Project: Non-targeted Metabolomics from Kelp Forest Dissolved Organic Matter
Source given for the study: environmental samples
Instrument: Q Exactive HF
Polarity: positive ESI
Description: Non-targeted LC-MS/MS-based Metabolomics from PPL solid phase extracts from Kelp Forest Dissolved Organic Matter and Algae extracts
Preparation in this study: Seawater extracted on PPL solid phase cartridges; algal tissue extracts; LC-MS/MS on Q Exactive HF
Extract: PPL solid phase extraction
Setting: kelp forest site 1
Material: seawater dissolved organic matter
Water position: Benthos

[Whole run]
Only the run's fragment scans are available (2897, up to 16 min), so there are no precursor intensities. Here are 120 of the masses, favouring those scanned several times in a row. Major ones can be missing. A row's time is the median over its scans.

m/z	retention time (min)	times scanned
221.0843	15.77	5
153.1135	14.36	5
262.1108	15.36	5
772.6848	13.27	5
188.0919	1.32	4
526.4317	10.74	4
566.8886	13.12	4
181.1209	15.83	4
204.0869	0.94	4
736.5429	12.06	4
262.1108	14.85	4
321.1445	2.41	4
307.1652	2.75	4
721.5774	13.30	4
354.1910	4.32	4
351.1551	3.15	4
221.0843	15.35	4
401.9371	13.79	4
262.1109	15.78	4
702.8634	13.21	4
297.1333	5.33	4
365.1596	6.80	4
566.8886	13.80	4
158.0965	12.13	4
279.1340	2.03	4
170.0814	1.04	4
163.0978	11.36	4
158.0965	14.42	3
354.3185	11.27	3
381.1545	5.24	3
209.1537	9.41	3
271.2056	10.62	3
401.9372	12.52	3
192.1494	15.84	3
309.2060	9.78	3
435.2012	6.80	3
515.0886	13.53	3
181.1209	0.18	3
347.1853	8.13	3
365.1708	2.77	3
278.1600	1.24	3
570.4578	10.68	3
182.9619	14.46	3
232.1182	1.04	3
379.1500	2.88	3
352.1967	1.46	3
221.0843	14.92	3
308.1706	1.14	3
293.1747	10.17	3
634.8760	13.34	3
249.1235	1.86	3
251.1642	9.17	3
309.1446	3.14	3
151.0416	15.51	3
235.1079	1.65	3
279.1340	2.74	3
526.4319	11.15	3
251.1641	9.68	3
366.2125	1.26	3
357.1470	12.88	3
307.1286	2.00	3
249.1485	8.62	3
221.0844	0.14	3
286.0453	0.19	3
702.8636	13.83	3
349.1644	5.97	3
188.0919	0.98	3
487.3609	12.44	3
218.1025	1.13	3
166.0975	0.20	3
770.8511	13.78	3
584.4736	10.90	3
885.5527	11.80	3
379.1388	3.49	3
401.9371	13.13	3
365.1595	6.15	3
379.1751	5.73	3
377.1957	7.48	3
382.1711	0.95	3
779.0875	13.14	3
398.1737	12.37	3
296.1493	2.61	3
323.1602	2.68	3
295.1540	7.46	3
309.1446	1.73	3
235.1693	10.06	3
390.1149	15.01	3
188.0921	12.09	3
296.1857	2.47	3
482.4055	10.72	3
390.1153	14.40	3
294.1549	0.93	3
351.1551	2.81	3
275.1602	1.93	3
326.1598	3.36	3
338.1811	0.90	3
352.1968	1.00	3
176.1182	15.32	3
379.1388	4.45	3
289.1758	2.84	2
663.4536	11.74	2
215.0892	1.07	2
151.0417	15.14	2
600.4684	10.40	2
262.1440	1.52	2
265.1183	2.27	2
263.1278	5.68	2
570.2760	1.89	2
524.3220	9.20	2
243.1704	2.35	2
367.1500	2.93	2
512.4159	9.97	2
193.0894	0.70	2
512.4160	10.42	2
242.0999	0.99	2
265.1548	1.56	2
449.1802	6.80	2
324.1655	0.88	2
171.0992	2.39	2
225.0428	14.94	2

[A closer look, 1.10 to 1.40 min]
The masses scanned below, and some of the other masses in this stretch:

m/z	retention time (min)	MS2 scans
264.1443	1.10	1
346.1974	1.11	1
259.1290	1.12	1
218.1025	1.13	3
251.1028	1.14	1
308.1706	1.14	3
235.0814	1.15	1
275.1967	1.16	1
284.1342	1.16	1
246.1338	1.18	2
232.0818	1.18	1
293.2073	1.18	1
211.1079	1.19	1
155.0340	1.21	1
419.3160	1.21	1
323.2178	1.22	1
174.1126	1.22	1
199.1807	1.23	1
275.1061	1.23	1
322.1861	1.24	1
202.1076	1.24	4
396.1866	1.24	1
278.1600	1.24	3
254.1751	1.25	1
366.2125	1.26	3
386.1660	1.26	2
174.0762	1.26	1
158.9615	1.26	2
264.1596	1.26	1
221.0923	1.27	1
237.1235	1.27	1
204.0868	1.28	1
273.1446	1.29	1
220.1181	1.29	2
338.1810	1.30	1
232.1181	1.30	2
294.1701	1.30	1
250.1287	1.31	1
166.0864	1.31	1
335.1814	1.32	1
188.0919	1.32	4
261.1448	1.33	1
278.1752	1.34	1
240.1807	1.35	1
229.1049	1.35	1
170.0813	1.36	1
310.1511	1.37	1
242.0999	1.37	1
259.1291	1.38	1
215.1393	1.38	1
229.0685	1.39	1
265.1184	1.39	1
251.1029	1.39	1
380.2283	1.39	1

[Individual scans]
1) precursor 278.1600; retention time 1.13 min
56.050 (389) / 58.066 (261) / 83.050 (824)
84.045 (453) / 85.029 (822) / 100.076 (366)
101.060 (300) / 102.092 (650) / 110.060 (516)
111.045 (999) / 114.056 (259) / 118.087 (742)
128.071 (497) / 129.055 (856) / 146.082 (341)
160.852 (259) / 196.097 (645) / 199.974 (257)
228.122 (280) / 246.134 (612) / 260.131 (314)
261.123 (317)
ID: Tentative composition C12H24NO6+.
Peaks: 56.050 C3H6N+; 58.066 C3H8N+; 83.050 C5H7O+; 84.045 C4H6NO+; 85.029 C4H5O2+; 100.076 C5H10NO+; 101.060 C5H9O2+; 102.092 C5H12NO+; 110.060 C6H8NO+; 111.045 C6H7O2+; 114.056 C5H8NO2+; 118.087 C5H12NO2+; 128.071 C6H10NO2+; 129.055 C6H9O3+; 146.082 C6H12NO3+; 196.097 C10H14NO3+; 246.134 C11H20NO5+

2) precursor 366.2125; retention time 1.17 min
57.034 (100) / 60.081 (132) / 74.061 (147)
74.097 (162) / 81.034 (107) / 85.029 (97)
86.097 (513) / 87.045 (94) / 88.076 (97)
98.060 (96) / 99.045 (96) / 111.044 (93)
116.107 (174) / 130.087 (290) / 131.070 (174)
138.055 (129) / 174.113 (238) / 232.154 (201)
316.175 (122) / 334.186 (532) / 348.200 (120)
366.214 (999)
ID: Tentative composition C16H32NO8+.
Peaks: 57.034 C3H5O+; 60.081 C3H10N+; 74.061 C3H8NO+; 74.097 C4H12N+; 81.034 C5H5O+; 85.029 C4H5O2+; 86.097 C5H12N+; 87.045 C4H7O2+; 88.076 C4H10NO+; 98.060 C5H8NO+; 99.045 C5H7O2+; 111.044 C6H7O2+; 116.107 C6H14NO+; 130.087 C6H12NO2+; 131.070 C6H11O3+; 138.055 C7H8NO2+; 174.113 C8H16NO3+; 232.154 C11H22NO4+; 334.186 C15H28NO7+; 366.214 C16H32NO8+ (precursor)

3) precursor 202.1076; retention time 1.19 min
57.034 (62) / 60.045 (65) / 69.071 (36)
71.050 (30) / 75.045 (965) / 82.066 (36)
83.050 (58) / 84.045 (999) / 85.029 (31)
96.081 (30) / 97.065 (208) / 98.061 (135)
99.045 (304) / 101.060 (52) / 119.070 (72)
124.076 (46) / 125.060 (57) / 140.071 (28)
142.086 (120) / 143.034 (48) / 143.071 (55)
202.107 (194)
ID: Composition C9H16NO4+; not identified further.
Peaks: 57.034 C3H5O+; 60.045 C2H6NO+; 75.045 C3H7O2+; 83.050 C5H7O+; 84.045 C4H6NO+; 97.065 C6H9O+; 98.061 C5H8NO+; 99.045 C5H7O2+; 101.060 C5H9O2+; 119.070 C5H11O3+; 124.076 C7H10NO+; 125.060 C7H9O2+; 142.086 C7H12NO2+; 143.034 C6H7O4+; 143.071 C7H11O3+; 202.107 C9H16NO4+ (precursor)

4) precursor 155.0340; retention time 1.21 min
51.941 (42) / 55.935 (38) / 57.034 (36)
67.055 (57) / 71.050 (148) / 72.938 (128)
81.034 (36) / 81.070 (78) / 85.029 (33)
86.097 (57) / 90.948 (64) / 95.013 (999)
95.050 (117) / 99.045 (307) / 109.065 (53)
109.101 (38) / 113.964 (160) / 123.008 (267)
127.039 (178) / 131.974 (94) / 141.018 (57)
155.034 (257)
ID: Composition C7H7O4+; not identified further.
Peaks: 67.055 C5H7+; 71.050 C4H7O+; 95.013 C5H3O2+; 99.045 C5H7O2+; 127.039 C6H7O3+; 141.018 C6H5O4+; 155.034 C7H7O4+ (precursor)

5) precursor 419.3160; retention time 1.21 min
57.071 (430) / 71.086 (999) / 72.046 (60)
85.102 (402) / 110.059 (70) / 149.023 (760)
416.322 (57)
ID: Likely formula C26H42O4 ([M+H]+, ion C26H43O4+). Likely class: Benzene and substituted derivatives.
Peaks: 57.071 C4H9+; 71.086 C5H11+; 85.102 C6H13+; 149.023 C8H5O3+

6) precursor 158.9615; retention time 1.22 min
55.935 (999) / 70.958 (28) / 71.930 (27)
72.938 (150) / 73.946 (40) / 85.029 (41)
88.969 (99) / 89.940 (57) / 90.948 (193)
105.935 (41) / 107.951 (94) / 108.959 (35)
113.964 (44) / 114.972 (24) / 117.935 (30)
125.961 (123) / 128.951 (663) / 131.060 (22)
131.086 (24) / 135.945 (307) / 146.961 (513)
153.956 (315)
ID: Likely salt cluster ion.

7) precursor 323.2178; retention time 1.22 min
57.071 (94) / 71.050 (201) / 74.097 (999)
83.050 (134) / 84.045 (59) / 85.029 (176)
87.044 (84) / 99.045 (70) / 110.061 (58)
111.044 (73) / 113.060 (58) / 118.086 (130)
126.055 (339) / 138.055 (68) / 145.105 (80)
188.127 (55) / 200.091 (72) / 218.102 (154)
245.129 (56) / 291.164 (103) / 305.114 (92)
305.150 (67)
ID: Fragments with one fitting formula: 118.086 C5H12NO2+, 113.060 C6H9O2+, 111.044 C6H7O2+, 110.061 C6H8NO+, 99.045 C5H7O2+, 87.044 C4H7O2+, 85.029 C4H5O2+, 84.045 C4H6NO+, 83.050 C5H7O+, 74.097 C4H12N+. Ranked ion formulas (unconfirmed): C14H31N2O6+ 0.36.

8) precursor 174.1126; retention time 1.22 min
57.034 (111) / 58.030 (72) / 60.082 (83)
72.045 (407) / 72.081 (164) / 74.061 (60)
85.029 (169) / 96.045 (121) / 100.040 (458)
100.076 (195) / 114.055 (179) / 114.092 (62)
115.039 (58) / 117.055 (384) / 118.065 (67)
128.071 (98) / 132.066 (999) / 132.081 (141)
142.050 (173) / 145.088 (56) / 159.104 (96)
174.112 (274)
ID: Composition C8H16NO3+; not identified further.
Peaks: 57.034 C3H5O+; 58.030 C2H4NO+; 60.082 C3H10N+; 72.045 C3H6NO+; 72.081 C4H10N+; 74.061 C3H8NO+; 85.029 C4H5O2+; 96.045 C5H6NO+; 100.040 C4H6NO2+; 100.076 C5H10NO+; 114.055 C5H8NO2+; 114.092 C6H12NO+; 115.039 C5H7O3+; 117.055 C5H9O3+; 128.071 C6H10NO2+; 132.066 C5H10NO3+; 174.112 C8H16NO3+ (precursor)

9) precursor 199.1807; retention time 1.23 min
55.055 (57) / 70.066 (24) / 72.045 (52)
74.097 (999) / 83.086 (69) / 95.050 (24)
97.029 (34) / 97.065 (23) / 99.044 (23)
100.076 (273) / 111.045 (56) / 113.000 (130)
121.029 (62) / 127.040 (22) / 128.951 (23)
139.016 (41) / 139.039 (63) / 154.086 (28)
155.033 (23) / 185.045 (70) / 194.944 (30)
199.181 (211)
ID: Likely formula C11H22N2O ([M+H]+, ion C11H23N2O+). Likely class: Organic carbonic acids and derivatives.
Peaks: 55.055 C4H7+; 72.045 C3H6NO+; 74.097 C4H12N+; 83.086 C6H11+; 100.076 C5H10NO+; 199.181 C11H23N2O+ (precursor)
Structure candidates for C11H22N2O [M+H]+, most likely first: 3-cyclohexyl-1,1-diethylurea, CCN(CC)C(=O)NC1CCCCC1, p=20%; none of these, p=80%

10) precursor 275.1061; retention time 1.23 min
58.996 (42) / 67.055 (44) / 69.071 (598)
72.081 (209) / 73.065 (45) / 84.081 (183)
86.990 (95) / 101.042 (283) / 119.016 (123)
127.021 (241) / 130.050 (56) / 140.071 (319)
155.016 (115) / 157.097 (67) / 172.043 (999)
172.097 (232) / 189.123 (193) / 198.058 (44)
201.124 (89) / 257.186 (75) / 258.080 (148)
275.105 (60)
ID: Tentative composition C11H19N2O4S+.
Peaks: 58.996 C2H3S+; 67.055 C5H7+; 69.071 C5H9+; 72.081 C4H10N+; 73.065 C4H9O+; 84.081 C5H10N+; 86.990 C3H3OS+; 101.042 C5H9S+; 119.016 C4H7O2S+; 127.021 C6H7OS+; 130.050 C5H8NO3+; 140.071 C7H10NO2+; 155.016 C7H7O2S+; 157.097 C7H13N2O2+; 172.043 C7H10NO2S+; 172.097 C8H14NO3+; 189.123 C8H17N2O3+; 198.058 C9H12NO2S+; 201.124 C9H17N2O3+; 258.080 C11H16NO4S+; 275.105 C11H19N2O4S+ (precursor)

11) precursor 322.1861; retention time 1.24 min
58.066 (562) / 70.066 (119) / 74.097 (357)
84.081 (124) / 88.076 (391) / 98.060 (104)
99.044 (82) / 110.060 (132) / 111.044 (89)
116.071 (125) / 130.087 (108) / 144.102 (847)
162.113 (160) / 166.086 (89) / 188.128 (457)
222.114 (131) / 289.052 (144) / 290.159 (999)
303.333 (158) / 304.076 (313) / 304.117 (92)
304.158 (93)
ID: Tentative composition C14H28NO7+.
Peaks: 58.066 C3H8N+; 70.066 C4H8N+; 74.097 C4H12N+; 84.081 C5H10N+; 88.076 C4H10NO+; 98.060 C5H8NO+; 99.044 C5H7O2+; 110.060 C6H8NO+; 111.044 C6H7O2+; 116.071 C5H10NO2+; 130.087 C6H12NO2+; 144.102 C7H14NO2+; 162.113 C7H16NO3+; 166.086 C9H12NO2+; 188.128 C9H18NO3+; 222.114 C12H16NO3+; 290.159 C13H24NO6+
Structure candidates for C14H27NO7 [M+H]+, most likely first: COC1COC(OC2COCC(O)C2N(C)C)C(OC)C1O, p=13%; none of these, p=87%

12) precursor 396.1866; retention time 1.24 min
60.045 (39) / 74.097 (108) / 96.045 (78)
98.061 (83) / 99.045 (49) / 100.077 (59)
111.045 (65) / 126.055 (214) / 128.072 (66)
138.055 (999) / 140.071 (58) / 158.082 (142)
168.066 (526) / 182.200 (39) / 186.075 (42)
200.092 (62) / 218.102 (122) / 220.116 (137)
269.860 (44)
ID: Likely formula C16H29NO10 ([M+H]+, ion C16H30NO10+).
Peaks: 74.097 C4H12N+; 96.045 C5H6NO+; 98.061 C5H8NO+; 99.045 C5H7O2+; 100.077 C5H10NO+; 111.045 C6H7O2+; 126.055 C6H8NO2+; 128.072 C6H10NO2+; 138.055 C7H8NO2+; 140.071 C7H10NO2+; 158.082 C7H12NO3+; 168.066 C8H10NO3+; 200.092 C9H14NO4+; 218.102 C9H16NO5+

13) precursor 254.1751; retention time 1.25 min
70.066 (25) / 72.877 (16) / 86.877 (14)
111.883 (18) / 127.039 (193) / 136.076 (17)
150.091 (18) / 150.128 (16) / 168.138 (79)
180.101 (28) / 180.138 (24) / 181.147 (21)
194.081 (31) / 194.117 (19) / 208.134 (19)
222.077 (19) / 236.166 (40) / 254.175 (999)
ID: Tentative composition C14H24NO3+.
Peaks: 70.066 C4H8N+; 127.039 C6H7O3+; 136.076 C8H10NO+; 150.091 C9H12NO+; 150.128 C10H16N+; 168.138 C10H18NO+; 180.138 C11H18NO+; 194.117 C11H16NO2+; 208.134 C12H18NO2+; 236.166 C14H22NO2+; 254.175 C14H24NO3+ (precursor)

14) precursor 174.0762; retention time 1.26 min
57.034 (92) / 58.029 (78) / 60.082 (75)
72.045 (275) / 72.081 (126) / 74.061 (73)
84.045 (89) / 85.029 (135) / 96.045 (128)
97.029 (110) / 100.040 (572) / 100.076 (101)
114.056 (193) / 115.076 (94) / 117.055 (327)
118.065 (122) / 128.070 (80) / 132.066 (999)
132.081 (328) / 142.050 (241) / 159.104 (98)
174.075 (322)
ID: Composition C7H12NO4+; not identified further.
Peaks: 57.034 C3H5O+; 58.029 C2H4NO+; 60.082 C3H10N+; 72.045 C3H6NO+; 72.081 C4H10N+; 74.061 C3H8NO+; 84.045 C4H6NO+; 85.029 C4H5O2+; 96.045 C5H6NO+; 97.029 C5H5O2+; 100.040 C4H6NO2+; 100.076 C5H10NO+; 114.056 C5H8NO2+; 115.076 C6H11O2+; 117.055 C5H9O3+; 128.070 C6H10NO2+; 132.066 C5H10NO3+; 142.050 C6H8NO3+; 174.075 C7H12NO4+ (precursor)

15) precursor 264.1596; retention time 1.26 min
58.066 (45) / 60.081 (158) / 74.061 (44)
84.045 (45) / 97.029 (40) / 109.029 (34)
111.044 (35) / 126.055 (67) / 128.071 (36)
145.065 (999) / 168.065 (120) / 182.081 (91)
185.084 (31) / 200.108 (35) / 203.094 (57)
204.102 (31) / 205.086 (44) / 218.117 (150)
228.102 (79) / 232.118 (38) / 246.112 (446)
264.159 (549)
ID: Tentative composition C15H22NO3+.
Peaks: 58.066 C3H8N+; 60.081 C3H10N+; 74.061 C3H8NO+; 84.045 C4H6NO+; 97.029 C5H5O2+; 126.055 C6H8NO2+; 145.065 C10H9O+; 168.065 C8H10NO3+; 182.081 C9H12NO3+; 205.086 C12H13O3+; 218.117 C13H16NO2+; 264.159 C15H22NO3+ (precursor)

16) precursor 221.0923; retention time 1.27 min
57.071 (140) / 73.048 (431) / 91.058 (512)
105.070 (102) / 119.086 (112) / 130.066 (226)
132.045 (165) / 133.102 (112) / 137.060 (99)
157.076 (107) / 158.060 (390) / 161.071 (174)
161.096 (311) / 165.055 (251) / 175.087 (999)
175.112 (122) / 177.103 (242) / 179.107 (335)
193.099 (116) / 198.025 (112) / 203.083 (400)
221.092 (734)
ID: Likely formula C11H12N2O3 ([M+H]+, ion C11H13N2O3+).
Peaks: 57.071 C4H9+; 105.070 C8H9+; 119.086 C9H11+; 130.066 C9H8N+; 132.045 C8H6NO+; 133.102 C10H13+; 137.060 C8H9O2+; 157.076 C10H9N2+; 158.060 C10H8NO+; 161.071 C9H9N2O+; 165.055 C9H9O3+; 175.087 C10H11N2O+; 177.103 C10H13N2O+; 221.092 C11H13N2O3+ (precursor)
Structure candidates for C11H12N2O3 [M+H]+, most likely first: Oxindolylalanine, NC(CC1C(=O)Nc2ccccc21)C(=O)O, p=47%; O=C(O)C1CC2c3ccccc3NOC2N1, p=4%; none of these, p=49%

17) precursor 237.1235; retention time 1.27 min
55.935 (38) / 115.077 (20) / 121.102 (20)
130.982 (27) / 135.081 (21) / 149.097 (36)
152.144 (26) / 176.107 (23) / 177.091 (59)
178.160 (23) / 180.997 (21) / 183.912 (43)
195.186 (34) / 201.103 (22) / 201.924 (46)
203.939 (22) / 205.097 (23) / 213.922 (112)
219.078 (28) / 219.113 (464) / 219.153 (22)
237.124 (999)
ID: Likely formula C12H16N2O3 ([M+H]+, ion C12H17N2O3+).
Peaks: 135.081 C9H11O+; 149.097 C10H13O+; 176.107 C11H14NO+; 177.091 C11H13O2+; 201.103 C12H13N2O+; 205.097 C11H13N2O2+; 219.113 C12H15N2O2+; 237.124 C12H17N2O3+ (precursor)
Structure candidates for C12H16N2O3 [M+H]+, most likely first: Cyclobarbital, CCC1(C2=CCCCC2)C(=O)NC(=O)NC1=O, p=47%; none of these, p=53%

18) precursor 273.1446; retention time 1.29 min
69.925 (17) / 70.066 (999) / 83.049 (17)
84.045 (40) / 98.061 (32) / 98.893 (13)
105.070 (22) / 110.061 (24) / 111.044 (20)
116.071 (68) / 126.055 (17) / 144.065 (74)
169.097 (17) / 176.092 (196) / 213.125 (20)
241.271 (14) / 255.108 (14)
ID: Likely formula C12H20N2O5 ([M+H]+, ion C12H21N2O5+).
Peaks: 70.066 C4H8N+; 84.045 C4H6NO+; 116.071 C5H10NO2+; 144.065 C6H10NO3+; 176.092 C7H14NO4+
Structure candidates for C12H20N2O5 [M+H]+, most likely first: COC(=O)CCC(NC(=O)C1CCCN1)C(=O)OC (in silico), p=19%; 2-[[(2S)-pyrrolidine-2-carbonyl]amino]heptanedioic acid, O=C(O)CCCCC(NC(=O)C1CCCN1)C(=O)O, p=4%; none of these, p=77%

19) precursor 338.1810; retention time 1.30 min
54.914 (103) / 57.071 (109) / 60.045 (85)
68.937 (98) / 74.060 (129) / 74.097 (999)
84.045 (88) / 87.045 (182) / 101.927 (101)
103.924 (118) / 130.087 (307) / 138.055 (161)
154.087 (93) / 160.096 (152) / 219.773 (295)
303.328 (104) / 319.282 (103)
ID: Likely formula C14H27NO8 ([M+H]+, ion C14H28NO8+). A better scan would help confirm this.
Peaks: 57.071 C4H9+; 60.045 C2H6NO+; 74.060 C3H8NO+; 74.097 C4H12N+; 84.045 C4H6NO+; 87.045 C4H7O2+; 130.087 C6H12NO2+; 138.055 C7H8NO2+; 154.087 C8H12NO2+; 160.096 C7H14NO3+

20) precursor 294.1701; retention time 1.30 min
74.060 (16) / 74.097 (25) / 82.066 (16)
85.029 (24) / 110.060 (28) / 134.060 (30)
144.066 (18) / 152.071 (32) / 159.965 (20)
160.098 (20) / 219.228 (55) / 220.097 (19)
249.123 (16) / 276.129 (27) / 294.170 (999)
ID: Tentative composition C16H24NO4+.
Peaks: 74.060 C3H8NO+; 74.097 C4H12N+; 82.066 C5H8N+; 85.029 C4H5O2+; 110.060 C6H8NO+; 134.060 C8H8NO+; 144.066 C6H10NO3+; 152.071 C8H10NO2+; 160.098 C7H14NO3+; 220.097 C12H14NO3+; 294.170 C16H24NO4+ (precursor)

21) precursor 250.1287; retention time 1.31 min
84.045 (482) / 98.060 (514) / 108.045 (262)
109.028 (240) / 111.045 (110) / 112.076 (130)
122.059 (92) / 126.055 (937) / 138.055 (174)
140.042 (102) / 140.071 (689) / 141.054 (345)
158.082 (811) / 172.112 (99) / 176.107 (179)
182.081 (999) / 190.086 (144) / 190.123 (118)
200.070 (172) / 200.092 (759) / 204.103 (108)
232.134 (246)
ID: Likely formula C10H19NO6 ([M+H]+, ion C10H20NO6+). Likely class: Organooxygen compounds.
Peaks: 84.045 C4H6NO+; 98.060 C5H8NO+; 108.045 C6H6NO+; 109.028 C6H5O2+; 111.045 C6H7O2+; 112.076 C6H10NO+; 122.059 C7H8NO+; 126.055 C6H8NO2+; 138.055 C7H8NO2+; 140.071 C7H10NO2+; 141.054 C7H9O3+; 158.082 C7H12NO3+; 182.081 C9H12NO3+; 200.092 C9H14NO4+

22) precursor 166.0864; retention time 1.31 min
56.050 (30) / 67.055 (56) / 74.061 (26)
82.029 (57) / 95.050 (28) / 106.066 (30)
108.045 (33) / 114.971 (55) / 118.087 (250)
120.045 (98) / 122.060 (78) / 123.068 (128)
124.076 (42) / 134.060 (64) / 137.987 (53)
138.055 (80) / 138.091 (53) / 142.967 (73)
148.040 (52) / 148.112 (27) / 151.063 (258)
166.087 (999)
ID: Composition C9H12NO2+; not identified further.
Peaks: 56.050 C3H6N+; 67.055 C5H7+; 74.061 C3H8NO+; 82.029 C4H4NO+; 95.050 C6H7O+; 106.066 C7H8N+; 108.045 C6H6NO+; 120.045 C7H6NO+; 122.060 C7H8NO+; 123.068 C7H9NO+•; 124.076 C7H10NO+; 134.060 C8H8NO+; 138.055 C7H8NO2+; 138.091 C8H12NO+; 151.063 C8H9NO2+•; 166.087 C9H12NO2+ (precursor)

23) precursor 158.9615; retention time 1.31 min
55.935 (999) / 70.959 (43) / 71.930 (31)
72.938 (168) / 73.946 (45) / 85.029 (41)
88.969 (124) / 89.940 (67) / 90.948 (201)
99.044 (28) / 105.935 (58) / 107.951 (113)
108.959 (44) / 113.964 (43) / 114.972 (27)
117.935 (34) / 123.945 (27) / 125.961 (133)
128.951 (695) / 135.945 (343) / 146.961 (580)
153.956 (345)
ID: Likely salt cluster ion.

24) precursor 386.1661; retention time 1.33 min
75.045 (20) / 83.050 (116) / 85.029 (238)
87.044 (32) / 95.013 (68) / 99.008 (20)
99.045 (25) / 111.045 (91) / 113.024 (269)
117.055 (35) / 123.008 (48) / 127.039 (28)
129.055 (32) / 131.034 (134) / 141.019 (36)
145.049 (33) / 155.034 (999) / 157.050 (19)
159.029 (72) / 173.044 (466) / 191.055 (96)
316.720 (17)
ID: Likely formula C14H24O11 ([M+NH4]+, ion C14H28NO11+).
Peaks: 83.050 C5H7O+; 85.029 C4H5O2+; 95.013 C5H3O2+; 111.045 C6H7O2+; 113.024 C5H5O3+; 131.034 C5H7O4+; 155.034 C7H7O4+; 159.029 C6H7O5+; 173.044 C7H9O5+; 191.055 C7H11O6+

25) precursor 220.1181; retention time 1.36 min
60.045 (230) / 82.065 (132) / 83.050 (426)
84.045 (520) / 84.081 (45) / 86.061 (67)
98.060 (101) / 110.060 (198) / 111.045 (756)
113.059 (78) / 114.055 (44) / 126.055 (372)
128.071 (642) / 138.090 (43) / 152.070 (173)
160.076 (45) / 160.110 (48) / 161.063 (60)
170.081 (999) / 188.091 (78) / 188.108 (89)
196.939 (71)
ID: Likely formula C9H17NO5 ([M+H]+, ion C9H18NO5+).
Peaks: 60.045 C2H6NO+; 82.065 C5H8N+; 83.050 C5H7O+; 84.045 C4H6NO+; 84.081 C5H10N+; 86.061 C4H8NO+; 98.060 C5H8NO+; 110.060 C6H8NO+; 111.045 C6H7O2+; 113.059 C6H9O2+; 114.055 C5H8NO2+; 126.055 C6H8NO2+; 128.071 C6H10NO2+; 152.070 C8H10NO2+; 170.081 C8H12NO3+

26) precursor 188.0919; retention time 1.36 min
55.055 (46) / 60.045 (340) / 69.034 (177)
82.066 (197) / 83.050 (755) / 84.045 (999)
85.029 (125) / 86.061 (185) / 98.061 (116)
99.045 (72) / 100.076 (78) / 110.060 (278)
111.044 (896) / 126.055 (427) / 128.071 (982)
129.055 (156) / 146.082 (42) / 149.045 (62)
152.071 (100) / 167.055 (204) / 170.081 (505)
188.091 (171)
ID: Composition C8H14NO4+; not identified further. Possibly formed in the source.
Peaks: 55.055 C4H7+; 60.045 C2H6NO+; 69.034 C4H5O+; 82.066 C5H8N+; 83.050 C5H7O+; 84.045 C4H6NO+; 85.029 C4H5O2+; 86.061 C4H8NO+; 98.061 C5H8NO+; 99.045 C5H7O2+; 100.076 C5H10NO+; 110.060 C6H8NO+; 111.044 C6H7O2+; 126.055 C6H8NO2+; 128.071 C6H10NO2+; 129.055 C6H9O3+; 146.082 C6H12NO3+; 152.071 C8H10NO2+; 170.081 C8H12NO3+; 188.091 C8H14NO4+ (precursor)

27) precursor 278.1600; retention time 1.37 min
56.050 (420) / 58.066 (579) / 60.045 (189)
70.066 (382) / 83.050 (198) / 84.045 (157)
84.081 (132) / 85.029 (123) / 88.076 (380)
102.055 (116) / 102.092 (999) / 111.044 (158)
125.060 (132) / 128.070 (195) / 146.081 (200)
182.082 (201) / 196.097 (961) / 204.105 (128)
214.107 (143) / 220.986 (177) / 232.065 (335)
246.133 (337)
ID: Likely formula C12H23NO6 ([M+H]+, ion C12H24NO6+). A better scan would help confirm this.
Peaks: 56.050 C3H6N+; 58.066 C3H8N+; 60.045 C2H6NO+; 70.066 C4H8N+; 83.050 C5H7O+; 84.045 C4H6NO+; 84.081 C5H10N+; 85.029 C4H5O2+; 88.076 C4H10NO+; 102.055 C4H8NO2+; 102.092 C5H12NO+; 111.044 C6H7O2+; 125.060 C7H9O2+; 128.070 C6H10NO2+; 146.081 C6H12NO3+; 182.082 C9H12NO3+; 196.097 C10H14NO3+; 214.107 C10H16NO4+

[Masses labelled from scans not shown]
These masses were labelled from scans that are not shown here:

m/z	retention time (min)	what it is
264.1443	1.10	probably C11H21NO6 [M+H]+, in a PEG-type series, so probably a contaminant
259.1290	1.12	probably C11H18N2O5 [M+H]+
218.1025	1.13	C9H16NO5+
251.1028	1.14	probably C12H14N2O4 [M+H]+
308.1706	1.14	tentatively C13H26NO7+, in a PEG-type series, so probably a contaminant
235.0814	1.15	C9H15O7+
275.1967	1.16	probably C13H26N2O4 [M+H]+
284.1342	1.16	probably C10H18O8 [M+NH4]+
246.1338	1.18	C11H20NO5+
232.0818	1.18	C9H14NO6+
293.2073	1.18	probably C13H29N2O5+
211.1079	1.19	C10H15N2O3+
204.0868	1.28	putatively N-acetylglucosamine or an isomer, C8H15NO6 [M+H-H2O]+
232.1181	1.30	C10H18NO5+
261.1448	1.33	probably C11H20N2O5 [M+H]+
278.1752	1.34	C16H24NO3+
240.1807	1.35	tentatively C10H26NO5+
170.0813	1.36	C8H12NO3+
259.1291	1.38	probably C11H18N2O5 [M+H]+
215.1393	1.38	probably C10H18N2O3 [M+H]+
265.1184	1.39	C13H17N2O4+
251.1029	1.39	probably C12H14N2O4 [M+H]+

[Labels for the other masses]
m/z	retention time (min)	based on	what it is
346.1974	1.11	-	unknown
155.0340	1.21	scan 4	C7H7O4+
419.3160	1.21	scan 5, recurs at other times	probably C26H42O4 [M+H]+ (perhaps background, or a peak's tail)
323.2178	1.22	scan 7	unknown
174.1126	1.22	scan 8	C8H16NO3+
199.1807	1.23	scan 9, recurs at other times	probably C11H22N2O [M+H]+ (perhaps background, or a peak's tail)
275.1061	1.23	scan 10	tentatively C11H19N2O4S+
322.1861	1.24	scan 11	tentatively C14H28NO7+
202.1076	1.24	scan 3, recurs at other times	C9H16NO4+ (perhaps background, or a peak's tail)
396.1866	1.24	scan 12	probably C16H29NO10 [M+H]+
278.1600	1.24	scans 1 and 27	probably C12H23NO6 [M+H]+
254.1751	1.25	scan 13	tentatively C14H24NO3+
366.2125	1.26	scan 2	tentatively C16H32NO8+
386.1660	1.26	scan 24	probably C14H24O11 [M+NH4]+
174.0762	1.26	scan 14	C7H12NO4+
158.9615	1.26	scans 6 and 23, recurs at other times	probably a salt cluster ion (perhaps background, or a peak's tail)
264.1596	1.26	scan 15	tentatively C15H22NO3+
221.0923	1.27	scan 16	probably C11H12N2O3 [M+H]+
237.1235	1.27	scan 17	probably C12H16N2O3 [M+H]+
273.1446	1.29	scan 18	probably C12H20N2O5 [M+H]+
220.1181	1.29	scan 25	probably C9H17NO5 [M+H]+, in a PEG-type series, so probably a contaminant
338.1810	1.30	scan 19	probably C14H27NO8 [M+H]+
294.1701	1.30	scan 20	tentatively C16H24NO4+
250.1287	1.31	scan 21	probably C10H19NO6 [M+H]+
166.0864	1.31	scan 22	C9H12NO2+
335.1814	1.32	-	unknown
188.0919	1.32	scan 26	C8H14NO4+
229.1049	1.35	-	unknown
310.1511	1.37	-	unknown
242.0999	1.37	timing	probably [M+Na]+ of the molecule that gives 220.1181 (C9H17NO5), in a PEG-type series, so probably a contaminant
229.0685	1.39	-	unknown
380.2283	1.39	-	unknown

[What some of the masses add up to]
- At 1.29 min, 2 masses probably come from one molecule, C9H17NO5, in a PEG-type series, so probably a contaminant: 220.1181 [M+H]+ and 242.0999 [M+Na]+.